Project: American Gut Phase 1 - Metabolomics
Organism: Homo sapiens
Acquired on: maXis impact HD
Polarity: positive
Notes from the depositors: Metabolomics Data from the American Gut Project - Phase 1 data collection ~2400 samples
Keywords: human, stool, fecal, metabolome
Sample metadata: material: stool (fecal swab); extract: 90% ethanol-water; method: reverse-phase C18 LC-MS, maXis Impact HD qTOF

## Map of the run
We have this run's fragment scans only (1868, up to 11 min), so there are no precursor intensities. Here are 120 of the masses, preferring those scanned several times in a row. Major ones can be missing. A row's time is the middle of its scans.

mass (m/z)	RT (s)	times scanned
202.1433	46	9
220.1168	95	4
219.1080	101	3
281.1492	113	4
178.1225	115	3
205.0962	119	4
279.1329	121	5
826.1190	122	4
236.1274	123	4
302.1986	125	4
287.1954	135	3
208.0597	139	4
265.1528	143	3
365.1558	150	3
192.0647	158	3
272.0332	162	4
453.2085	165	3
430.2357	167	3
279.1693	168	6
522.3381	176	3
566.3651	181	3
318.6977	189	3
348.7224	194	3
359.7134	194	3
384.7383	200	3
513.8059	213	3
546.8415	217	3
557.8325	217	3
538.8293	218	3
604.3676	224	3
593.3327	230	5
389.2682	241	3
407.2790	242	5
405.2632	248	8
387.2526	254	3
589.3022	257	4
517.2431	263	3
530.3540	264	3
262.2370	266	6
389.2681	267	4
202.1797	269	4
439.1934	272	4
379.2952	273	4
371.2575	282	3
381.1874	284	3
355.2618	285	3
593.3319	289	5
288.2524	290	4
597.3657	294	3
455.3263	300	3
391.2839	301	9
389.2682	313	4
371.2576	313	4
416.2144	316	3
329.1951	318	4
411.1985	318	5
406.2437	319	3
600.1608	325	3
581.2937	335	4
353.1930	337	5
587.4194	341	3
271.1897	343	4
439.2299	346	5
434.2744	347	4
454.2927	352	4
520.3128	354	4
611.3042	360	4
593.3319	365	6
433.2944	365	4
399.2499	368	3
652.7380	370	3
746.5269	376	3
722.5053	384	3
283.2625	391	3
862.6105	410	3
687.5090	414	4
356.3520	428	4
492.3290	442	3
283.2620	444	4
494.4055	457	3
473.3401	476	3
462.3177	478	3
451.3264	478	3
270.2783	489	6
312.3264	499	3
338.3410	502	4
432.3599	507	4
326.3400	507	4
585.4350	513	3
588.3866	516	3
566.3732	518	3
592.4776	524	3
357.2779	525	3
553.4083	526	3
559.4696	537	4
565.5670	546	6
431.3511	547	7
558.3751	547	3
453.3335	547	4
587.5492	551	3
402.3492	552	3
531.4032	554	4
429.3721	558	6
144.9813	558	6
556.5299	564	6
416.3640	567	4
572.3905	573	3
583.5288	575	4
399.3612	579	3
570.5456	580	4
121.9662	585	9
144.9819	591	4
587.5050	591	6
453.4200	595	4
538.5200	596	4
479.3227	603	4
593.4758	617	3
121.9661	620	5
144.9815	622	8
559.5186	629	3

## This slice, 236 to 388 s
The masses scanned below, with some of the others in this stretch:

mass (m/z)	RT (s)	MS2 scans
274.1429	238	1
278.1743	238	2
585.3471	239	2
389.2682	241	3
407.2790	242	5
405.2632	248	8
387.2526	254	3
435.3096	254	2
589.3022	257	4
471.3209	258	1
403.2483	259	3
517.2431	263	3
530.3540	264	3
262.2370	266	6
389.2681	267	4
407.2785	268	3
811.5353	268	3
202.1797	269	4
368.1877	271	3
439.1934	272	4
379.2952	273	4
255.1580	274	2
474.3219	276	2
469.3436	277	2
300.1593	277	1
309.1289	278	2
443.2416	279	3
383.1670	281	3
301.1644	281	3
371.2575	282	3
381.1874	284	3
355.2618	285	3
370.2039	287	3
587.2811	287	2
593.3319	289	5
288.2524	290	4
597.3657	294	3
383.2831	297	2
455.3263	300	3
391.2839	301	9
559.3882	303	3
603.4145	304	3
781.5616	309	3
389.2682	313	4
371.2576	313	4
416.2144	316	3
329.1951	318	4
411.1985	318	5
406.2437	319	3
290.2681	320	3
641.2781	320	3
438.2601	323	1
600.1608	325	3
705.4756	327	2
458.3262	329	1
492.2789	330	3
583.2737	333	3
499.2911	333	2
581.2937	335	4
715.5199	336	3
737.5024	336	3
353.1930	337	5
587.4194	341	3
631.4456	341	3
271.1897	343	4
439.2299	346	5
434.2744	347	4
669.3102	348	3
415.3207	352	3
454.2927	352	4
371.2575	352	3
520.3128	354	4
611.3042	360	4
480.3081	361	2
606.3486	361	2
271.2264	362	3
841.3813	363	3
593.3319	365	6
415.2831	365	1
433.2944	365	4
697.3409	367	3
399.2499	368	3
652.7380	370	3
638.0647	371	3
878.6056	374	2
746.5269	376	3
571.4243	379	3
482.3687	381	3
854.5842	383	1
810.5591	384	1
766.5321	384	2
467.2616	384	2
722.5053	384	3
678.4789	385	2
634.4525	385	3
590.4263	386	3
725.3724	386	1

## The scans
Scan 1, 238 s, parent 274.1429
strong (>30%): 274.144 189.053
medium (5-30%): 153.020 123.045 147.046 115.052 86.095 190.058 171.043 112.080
Ion C16H20NO3+, likely [M+H]+ of C16H19NO3; structure open. (p = 0.95).
Peaks:
- 86.095 C5H12N+
- 171.043 C11H7O2+
- 189.053 C11H9O3+
- 274.144 C16H20NO3+ (precursor)
Possible structures for C16H19NO3 [M+H]+ (probability):
- 31% O=C(C=CC=Cc1ccc(O)c(O)c1)N1CCCCC1
- 69% not listed

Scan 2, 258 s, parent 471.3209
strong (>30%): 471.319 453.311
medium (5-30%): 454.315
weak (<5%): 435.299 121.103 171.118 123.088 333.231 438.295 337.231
Ion C28H43N2O4+, likely [M+H]+ of C28H42N2O4; structure open. (p = 0.78).
Peaks:
- 435.299 C28H39N2O2+
- 453.311 C28H41N2O3+
- 471.319 C28H43N2O4+ (precursor)

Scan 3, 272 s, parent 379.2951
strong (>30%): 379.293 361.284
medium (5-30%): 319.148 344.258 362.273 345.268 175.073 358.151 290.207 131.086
Tentative composition C22H39N2O3+. (p = 0.83).
Peaks:
- 344.258 C22H34NO2+
- 361.284 C22H37N2O2+
- 379.293 C22H39N2O3+ (precursor)

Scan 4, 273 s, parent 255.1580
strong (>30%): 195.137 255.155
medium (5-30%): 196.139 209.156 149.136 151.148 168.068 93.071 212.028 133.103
Neutral losses: C2H4O2 to 195.137. Formula candidates: C14H23O4+ 0.61. Top candidate: [M+H]+ of C14H22O4. If C14H23O4+: fragments: 195.137 C12H19O2+, 151.148 C11H19+. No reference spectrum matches.

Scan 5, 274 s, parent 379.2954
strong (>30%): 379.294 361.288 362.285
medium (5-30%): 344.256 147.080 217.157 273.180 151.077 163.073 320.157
Tentative composition C22H39N2O3+.

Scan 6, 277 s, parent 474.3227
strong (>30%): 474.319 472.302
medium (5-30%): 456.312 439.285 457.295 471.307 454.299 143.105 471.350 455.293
Neutral losses: NH3 to 457.295, H2O to 456.312, H2O + NH3 to 439.285. Formula: undetermined. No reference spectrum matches.

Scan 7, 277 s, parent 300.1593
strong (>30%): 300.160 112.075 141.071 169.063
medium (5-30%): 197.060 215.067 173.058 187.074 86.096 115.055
Ion C18H22NO3+, likely [M+H]+ of C18H21NO3; structure open.

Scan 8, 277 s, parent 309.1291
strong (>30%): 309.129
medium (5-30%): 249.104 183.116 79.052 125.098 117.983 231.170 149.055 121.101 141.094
Tentative composition C14H22NaO6+. A better scan would help confirm this.

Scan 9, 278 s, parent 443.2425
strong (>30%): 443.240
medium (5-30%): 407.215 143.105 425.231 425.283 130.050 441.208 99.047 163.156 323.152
Ion formula C26H35O6+; adduct and structure open. A better scan would help confirm this.

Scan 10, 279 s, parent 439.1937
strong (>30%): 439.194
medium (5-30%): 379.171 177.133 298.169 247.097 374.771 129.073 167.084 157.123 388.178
Tentative composition C20H32NaO9+. A better scan would help confirm this.

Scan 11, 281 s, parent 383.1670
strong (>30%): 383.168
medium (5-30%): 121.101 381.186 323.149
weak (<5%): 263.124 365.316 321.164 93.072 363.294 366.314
Tentative composition C17H28NaO8+.

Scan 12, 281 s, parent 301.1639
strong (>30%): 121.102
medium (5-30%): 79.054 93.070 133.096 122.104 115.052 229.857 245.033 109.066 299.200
Tentative composition C15H25O6+. (p = 0.80).
Peaks:
- 79.054 C6H7+
- 93.070 C7H9+
- 121.102 C9H13+
Possible structures for C15H24O6 [M+H]+ (probability):
- 5% trimethyl 1,3,5-trimethylcyclohexane-1,3,5-tricarboxylate, COC(=O)C1(C)CC(C)(C(=O)OC)CC(C)(C(=O)OC)C1
- 4% methyl (E)-6,8-diacetyloxy-2-methylnon-2-enoate, COC(=O)C(C)=CCCC(CC(C)OC(C)=O)OC(C)=O
- 3% trimethyl 1-methyloct-7-ene-1,4,7-tricarboxylate, C=C(CCC(CCC(C)C(=O)OC)C(=O)OC)C(=O)OC
- 88% not listed

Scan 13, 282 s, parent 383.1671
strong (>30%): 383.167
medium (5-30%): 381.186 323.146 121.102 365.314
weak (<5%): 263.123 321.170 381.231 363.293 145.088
Tentative composition C17H28NaO8+. A better scan would help confirm this.

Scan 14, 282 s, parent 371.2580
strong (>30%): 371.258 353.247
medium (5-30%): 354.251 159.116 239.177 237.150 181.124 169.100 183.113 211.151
Ion formula C24H35O3+; adduct and structure open.

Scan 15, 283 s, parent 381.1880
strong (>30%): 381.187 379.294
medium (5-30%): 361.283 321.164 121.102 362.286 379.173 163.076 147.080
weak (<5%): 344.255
Ion C18H30NaO7+, likely [M+Na]+ of C18H30O7; structure open.

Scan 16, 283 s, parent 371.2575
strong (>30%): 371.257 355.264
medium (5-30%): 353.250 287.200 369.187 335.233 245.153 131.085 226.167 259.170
Tentative composition C24H35O3+.

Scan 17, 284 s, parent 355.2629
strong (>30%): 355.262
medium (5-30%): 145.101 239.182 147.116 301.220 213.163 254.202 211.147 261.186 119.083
Ion formula C24H35O2+; adduct and structure open.

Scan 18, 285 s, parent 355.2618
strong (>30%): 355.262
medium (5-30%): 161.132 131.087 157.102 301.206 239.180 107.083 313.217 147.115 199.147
Tentative composition C24H35O2+.

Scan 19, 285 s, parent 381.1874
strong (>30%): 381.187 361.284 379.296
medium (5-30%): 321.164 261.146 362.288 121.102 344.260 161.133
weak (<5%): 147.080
Tentative composition C18H30NaO7+. A better scan would help confirm this.

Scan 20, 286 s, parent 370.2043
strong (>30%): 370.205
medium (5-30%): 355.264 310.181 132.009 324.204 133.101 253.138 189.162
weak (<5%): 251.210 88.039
Tentative composition C19H32NO4S+. A better scan would help confirm this.

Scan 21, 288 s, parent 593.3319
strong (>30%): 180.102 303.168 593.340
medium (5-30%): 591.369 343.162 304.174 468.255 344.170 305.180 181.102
Ion C33H45N4O6+, likely [M+H]+ of C33H44N4O6; structure open. (p = 0.89). Likely class: Tetrapyrroles and derivatives.
Peaks:
- 180.102 C10H14NO2+
- 303.168 C17H23N2O3+
- 305.180 C12H25N4O5+
- 344.170 C14H24N4O6+•
Possible structures for C33H44N4O6 [M+H]+ (probability):
- 47% Urobilinogen, CCC1=C(C)C(Cc2[nH]c(Cc3[nH]c(CC4NC(=O)C(C)=C4CC)c(C)c3CCC(=O)O)c(CCC(=O)O)c2C)NC1=O
- 5% CCC1=C(C)C(Cc2[nH]c(Cc3[nH]c(CC4NC(=O)C(CC)=C4C)c(C)c3CCC(=O)O)c(CCC(=O)O)c2C)NC1=O
- 4% CCC1=C(C)C(Cc2[nH]c(Cc3[nH]c(C=C4NC(=O)C(C)C4CC)c(C)c3CCC(=O)O)c(CCC(=O)O)c2C)NC1=O
- 44% not listed

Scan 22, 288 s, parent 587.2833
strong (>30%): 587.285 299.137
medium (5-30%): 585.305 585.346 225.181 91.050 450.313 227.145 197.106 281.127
Tentative composition C33H39N4O6+. A better scan would help confirm this. (p = 0.81).
Peaks:
- 91.050 C2H7N2O2+
- 197.106 C13H13N2+
- 281.127 C17H17N2O2+
- 299.137 C17H19N2O3+
- 587.285 C33H39N4O6+ (precursor)
Possible structures for C33H38N4O6 [M+H]+ (probability):
- 15% CC=C1C(=Cc2[nH]c(C=c3[nH]c(=CC4=NC(=O)C(CC)=C4C)c(C)c3CCC(=O)O)c(CCC(=O)O)c2C)N=C(O)C1C
- 3% C=Cc1c(CC2=NC(=O)C(CCC(=O)O)=C2C)[nH]c(Cc2[nH]c(CC3=NC(=O)C(CCC(=O)O)=C3C)c(C)c2CC)c1C
- 82% not listed

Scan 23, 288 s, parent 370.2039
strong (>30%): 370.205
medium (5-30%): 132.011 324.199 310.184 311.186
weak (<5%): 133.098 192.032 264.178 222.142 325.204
Tentative composition C19H32NO4S+. A better scan would help confirm this.

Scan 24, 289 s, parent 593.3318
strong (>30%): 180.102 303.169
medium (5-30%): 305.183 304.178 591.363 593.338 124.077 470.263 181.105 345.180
[M+H]+ of C33H44N4O6; best candidate, uncertain: Urobilinogen, CCC1=C(C)C(Cc2[nH]c(Cc3[nH]c(CC4NC(=O)C(C)=C4CC)c(C)c3CCC(=O)O)c(CCC(=O)O)c2C)NC1=O. (p = 0.62). Likely class: Tetrapyrroles and derivatives.
Peaks:
- 180.102 C10H14NO2+
- 303.169 C17H23N2O3+
- 304.178 C17H24N2O3+•
- 345.180 C19H25N2O4+
- 470.263 C26H36N3O5+
- 593.338 C33H45N4O6+ (precursor)
Possible structures for C33H44N4O6 [M+H]+ (probability):
- 62% Urobilinogen, CCC1=C(C)C(Cc2[nH]c(Cc3[nH]c(CC4NC(=O)C(C)=C4CC)c(C)c3CCC(=O)O)c(CCC(=O)O)c2C)NC1=O
- 6% CCC1=C(C)C(Cc2[nH]c(Cc3[nH]c(CC4NC(=O)C(CC)=C4C)c(C)c3CCC(=O)O)c(CCC(=O)O)c2C)NC1=O
- 32% not listed

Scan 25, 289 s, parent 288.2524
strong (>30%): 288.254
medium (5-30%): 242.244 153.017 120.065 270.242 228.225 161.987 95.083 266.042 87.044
Tentative composition C16H34NO3+.

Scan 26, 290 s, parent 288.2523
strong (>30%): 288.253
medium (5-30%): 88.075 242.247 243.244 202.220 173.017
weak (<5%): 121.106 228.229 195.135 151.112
Ion C16H34NO3+, likely [M+H]+ of C16H33NO3; structure open.

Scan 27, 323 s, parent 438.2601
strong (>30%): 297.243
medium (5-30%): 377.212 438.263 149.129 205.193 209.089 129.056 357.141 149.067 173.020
lysophosphatidylethanolamine; LPE 15:1; C20H40NO7P; [M+H]+.
Peaks:
- 173.020 C3H10O6P+
- 205.193 C15H25+
- 438.263 C20H41NO7P+ (precursor)

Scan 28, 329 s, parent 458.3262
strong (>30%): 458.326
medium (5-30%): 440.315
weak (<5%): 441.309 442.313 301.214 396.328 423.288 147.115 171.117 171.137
Ion formula C28H44NO4+; adduct and structure open. (p = 0.96).
Peaks:
- 171.137 C10H19O2+
- 301.214 C20H29O2+
- 423.288 C28H39O3+
- 440.315 C28H42NO3+
- 458.326 C28H44NO4+ (precursor)

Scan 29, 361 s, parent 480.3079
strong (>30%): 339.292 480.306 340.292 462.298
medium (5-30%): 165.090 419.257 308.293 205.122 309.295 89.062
Ion formula C23H47NO7P+; adduct and structure open.

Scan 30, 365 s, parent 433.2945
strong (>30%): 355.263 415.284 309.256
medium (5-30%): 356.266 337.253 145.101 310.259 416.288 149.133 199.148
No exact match. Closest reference: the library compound, CC(CCC(=O)OCC=CCO)C1CCC2C3CCC4CC(O)CCC4(C)C3CC(=O)C12C ([M+H]+ 461.3262), shifted by -28.0313 (-C2H4). Formula C26H40O5, [M+H]+. The link is tentative.
Peaks:
- 145.101 C11H13+
- 149.133 C11H17+
- 199.148 C15H19+
- 309.256 C23H33+
- 337.253 C24H33O+
- 355.263 C24H35O2+
- 415.284 C26H39O4+

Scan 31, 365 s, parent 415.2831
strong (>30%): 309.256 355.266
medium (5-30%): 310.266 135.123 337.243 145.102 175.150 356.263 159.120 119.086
Elutes with scan 30, and the two masses fit one molecule, C26H40O5, as [M+H]+ there and [M+H-H2O]+ here. That would make the ion C26H39O4+.

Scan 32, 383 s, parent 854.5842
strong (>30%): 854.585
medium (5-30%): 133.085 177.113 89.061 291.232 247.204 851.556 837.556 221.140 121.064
Tentative composition C43H84NO15+. (p = 0.79).
Peaks:
- 121.064 C8H9O+
- 133.085 C6H13O3+
- 177.113 C8H17O4+
- 221.140 C13H19NO2+•
- 247.204 C17H27O+
- 291.232 C19H31O2+
- 837.556 C43H81O15+
- 854.585 C43H84NO15+ (precursor)

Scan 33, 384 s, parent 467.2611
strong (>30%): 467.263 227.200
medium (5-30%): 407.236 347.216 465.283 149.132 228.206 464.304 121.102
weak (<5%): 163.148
Tentative composition C23H40NaO8+. A better scan would help confirm this.

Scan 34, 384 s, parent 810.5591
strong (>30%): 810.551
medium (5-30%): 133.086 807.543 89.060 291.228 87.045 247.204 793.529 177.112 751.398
Tentative composition C41H80NO14+. A better scan would help confirm this.

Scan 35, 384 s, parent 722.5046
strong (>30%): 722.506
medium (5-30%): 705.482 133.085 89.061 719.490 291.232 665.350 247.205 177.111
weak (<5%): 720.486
Tentative composition C37H72NO12+.

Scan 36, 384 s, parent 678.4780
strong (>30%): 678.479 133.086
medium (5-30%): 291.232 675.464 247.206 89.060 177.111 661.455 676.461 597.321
Ion C35H68NO11+, likely [M+NH4]+ of C35H64O11; structure open. (p = 0.75).
Peaks:
- 89.060 C4H9O2+
- 133.086 C6H13O3+
- 177.111 C8H17O4+
- 247.206 C17H27O+
- 291.232 C19H31O2+
- 678.479 C35H68NO11+ (precursor)
Possible structures for C35H64O11 [M+NH4]+ (probability):
- 26% CCCCCCCCCc1ccc(OCCOCCOCCOCCOCCOCCOCCOCCOCCOCCO)cc1
- 19% CCCCCCC(C)(C)c1ccc(OCCOCCOCCOCCOCCOCCOCCOCCOCCOCCO)cc1
- 55% not listed

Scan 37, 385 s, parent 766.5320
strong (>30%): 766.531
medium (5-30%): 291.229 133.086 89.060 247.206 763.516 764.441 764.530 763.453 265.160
Tentative composition C39H76NO13+. A better scan would help confirm this.

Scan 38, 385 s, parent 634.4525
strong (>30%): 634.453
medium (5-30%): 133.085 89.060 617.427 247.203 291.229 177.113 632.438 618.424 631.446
[M+NH4]+ of C33H60O10; best candidate, uncertain: Nonoxynol-9, CCCCCCCCCc1ccc(OCCOCCOCCOCCOCCOCCOCCOCCOCCO)cc1.

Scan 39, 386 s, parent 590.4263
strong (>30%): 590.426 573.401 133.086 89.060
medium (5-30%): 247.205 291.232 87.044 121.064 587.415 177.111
Tentative composition C31H60NO9+. (p = 0.79).
Peaks:
- 87.044 C4H7O2+
- 121.064 C8H9O+
- 247.205 C17H27O+
- 291.232 C19H31O2+
- 590.426 C31H60NO9+ (precursor)

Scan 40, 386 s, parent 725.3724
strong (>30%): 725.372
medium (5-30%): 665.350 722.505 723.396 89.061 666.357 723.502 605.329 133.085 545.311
Tentative composition C35H58NaO14+. A better scan would help confirm this. (p = 0.83).
Peaks:
- 133.085 C6H13O3+
- 725.372 C35H58NaO14+ (precursor)

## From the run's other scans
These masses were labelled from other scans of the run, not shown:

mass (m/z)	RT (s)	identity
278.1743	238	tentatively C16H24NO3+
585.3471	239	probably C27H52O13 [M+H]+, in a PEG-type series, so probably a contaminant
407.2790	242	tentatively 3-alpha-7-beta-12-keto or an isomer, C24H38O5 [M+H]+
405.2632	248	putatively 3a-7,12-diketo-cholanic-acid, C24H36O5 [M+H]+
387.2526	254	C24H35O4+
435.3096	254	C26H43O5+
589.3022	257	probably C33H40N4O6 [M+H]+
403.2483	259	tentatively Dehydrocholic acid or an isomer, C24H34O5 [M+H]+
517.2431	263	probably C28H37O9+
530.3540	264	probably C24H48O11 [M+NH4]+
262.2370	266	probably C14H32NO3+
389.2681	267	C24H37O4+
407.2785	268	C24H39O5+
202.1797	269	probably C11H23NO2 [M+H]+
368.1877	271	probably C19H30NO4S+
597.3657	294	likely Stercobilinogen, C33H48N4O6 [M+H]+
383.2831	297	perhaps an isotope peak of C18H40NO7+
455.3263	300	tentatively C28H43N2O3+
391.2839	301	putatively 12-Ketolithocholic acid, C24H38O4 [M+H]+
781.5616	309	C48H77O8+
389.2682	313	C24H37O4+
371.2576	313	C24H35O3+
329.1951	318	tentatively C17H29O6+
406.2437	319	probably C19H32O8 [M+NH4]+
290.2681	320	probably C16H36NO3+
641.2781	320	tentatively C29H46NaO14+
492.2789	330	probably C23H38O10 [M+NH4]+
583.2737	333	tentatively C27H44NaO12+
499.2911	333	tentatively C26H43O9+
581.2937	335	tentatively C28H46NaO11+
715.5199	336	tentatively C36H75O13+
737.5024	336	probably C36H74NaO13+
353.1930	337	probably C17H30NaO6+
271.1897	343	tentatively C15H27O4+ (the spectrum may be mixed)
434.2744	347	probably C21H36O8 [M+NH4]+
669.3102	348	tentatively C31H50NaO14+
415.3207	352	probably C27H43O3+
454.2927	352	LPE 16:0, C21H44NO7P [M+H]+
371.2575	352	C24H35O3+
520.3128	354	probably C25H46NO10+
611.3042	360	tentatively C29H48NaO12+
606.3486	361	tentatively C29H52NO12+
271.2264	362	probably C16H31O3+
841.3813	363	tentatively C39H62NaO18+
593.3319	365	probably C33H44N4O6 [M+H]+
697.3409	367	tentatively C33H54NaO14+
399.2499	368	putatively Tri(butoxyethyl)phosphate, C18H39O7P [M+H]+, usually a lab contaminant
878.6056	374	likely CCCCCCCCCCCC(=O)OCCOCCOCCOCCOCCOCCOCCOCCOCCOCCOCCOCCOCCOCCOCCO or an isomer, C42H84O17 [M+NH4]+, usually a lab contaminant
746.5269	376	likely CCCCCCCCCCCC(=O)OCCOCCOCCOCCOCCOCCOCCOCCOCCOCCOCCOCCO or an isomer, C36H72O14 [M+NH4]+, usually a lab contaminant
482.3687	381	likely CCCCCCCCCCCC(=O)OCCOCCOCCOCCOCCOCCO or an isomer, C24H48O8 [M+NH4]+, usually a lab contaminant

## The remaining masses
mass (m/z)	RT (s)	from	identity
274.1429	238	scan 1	probably C16H19NO3 [M+H]+
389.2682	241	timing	probably [M+H-H2O]+ of the molecule that gives 407.2790 (tentatively 3-alpha-7-beta-12-keto or an isomer)
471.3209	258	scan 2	probably C28H42N2O4 [M+H]+
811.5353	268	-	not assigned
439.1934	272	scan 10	tentatively C20H32NaO9+
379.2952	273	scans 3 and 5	tentatively C22H39N2O3+
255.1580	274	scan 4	not assigned
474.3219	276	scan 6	not assigned
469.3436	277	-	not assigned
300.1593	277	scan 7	probably C18H21NO3 [M+H]+
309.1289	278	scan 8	tentatively C14H22NaO6+
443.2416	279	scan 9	probably C26H35O6+
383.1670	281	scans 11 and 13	tentatively C17H28NaO8+
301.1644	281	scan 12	tentatively C15H25O6+
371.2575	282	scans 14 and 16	probably C24H35O3+
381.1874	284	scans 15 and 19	probably C18H30O7 [M+Na]+
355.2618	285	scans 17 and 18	probably C24H35O2+
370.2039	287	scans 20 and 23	tentatively C19H32NO4S+
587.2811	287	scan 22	tentatively C33H39N4O6+
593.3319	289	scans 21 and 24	tentatively Urobilinogen, C33H44N4O6 [M+H]+
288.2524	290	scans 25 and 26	probably C16H33NO3 [M+H]+
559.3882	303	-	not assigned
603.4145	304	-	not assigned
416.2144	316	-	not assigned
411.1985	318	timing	probably [M+Na]+ of the molecule that gives 406.2437 (C19H32O8)
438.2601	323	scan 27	LPE 15:1, C20H40NO7P [M+H]+
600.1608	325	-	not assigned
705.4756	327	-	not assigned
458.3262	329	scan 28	C28H44NO4+
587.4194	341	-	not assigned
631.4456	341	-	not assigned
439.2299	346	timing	probably [M+Na]+ of the molecule that gives 434.2744 (C21H36O8)
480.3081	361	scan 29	probably C23H47NO7P+
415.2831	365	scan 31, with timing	probably [M+H-H2O]+ of the molecule that gives 433.2944 (C26H40O5)
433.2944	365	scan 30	probably C26H40O5 [M+H]+
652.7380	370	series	probably a PEG-type polymer or detergent, in a series with steps of C2H4O
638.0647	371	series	probably a PEG-type polymer or detergent, in a series with steps of C2H4O
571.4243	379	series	probably a PEG-type polymer or detergent, in a series with steps of C2H4O
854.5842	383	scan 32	tentatively C43H84NO15+, in a PEG-type series, so probably a contaminant
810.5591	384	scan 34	tentatively C41H80NO14+, in a PEG-type series, so probably a contaminant
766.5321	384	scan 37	tentatively C39H76NO13+, in a PEG-type series, so probably a contaminant
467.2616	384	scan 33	tentatively C23H40NaO8+
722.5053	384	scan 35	tentatively C37H72NO12+, in a PEG-type series, so probably a contaminant
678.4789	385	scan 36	probably C35H64O11 [M+NH4]+, in a PEG-type series, so probably a contaminant
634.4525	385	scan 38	tentatively Nonoxynol-9, C33H60O10 [M+NH4]+, usually a lab contaminant
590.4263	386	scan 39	tentatively C31H60NO9+, in a PEG-type series, so probably a contaminant
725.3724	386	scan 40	tentatively C35H58NaO14+

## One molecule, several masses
- At 242 s, 2 masses probably come from one molecule, tentatively 3-alpha-7-beta-12-keto or an isomer (C24H38O5): 407.2790 [M+H]+ and 389.2682 [M+H-H2O]+.
- At 319 s, 2 masses probably come from one molecule, C19H32O8: 406.2437 [M+NH4]+ and 411.1985 [M+Na]+.
- At 347 s, 2 masses probably come from one molecule, C21H36O8: 434.2744 [M+NH4]+ and 439.2299 [M+Na]+.
- At 365 s, 2 masses probably come from one molecule, C26H40O5: 433.2944 [M+H]+ and 415.2831 [M+H-H2O]+.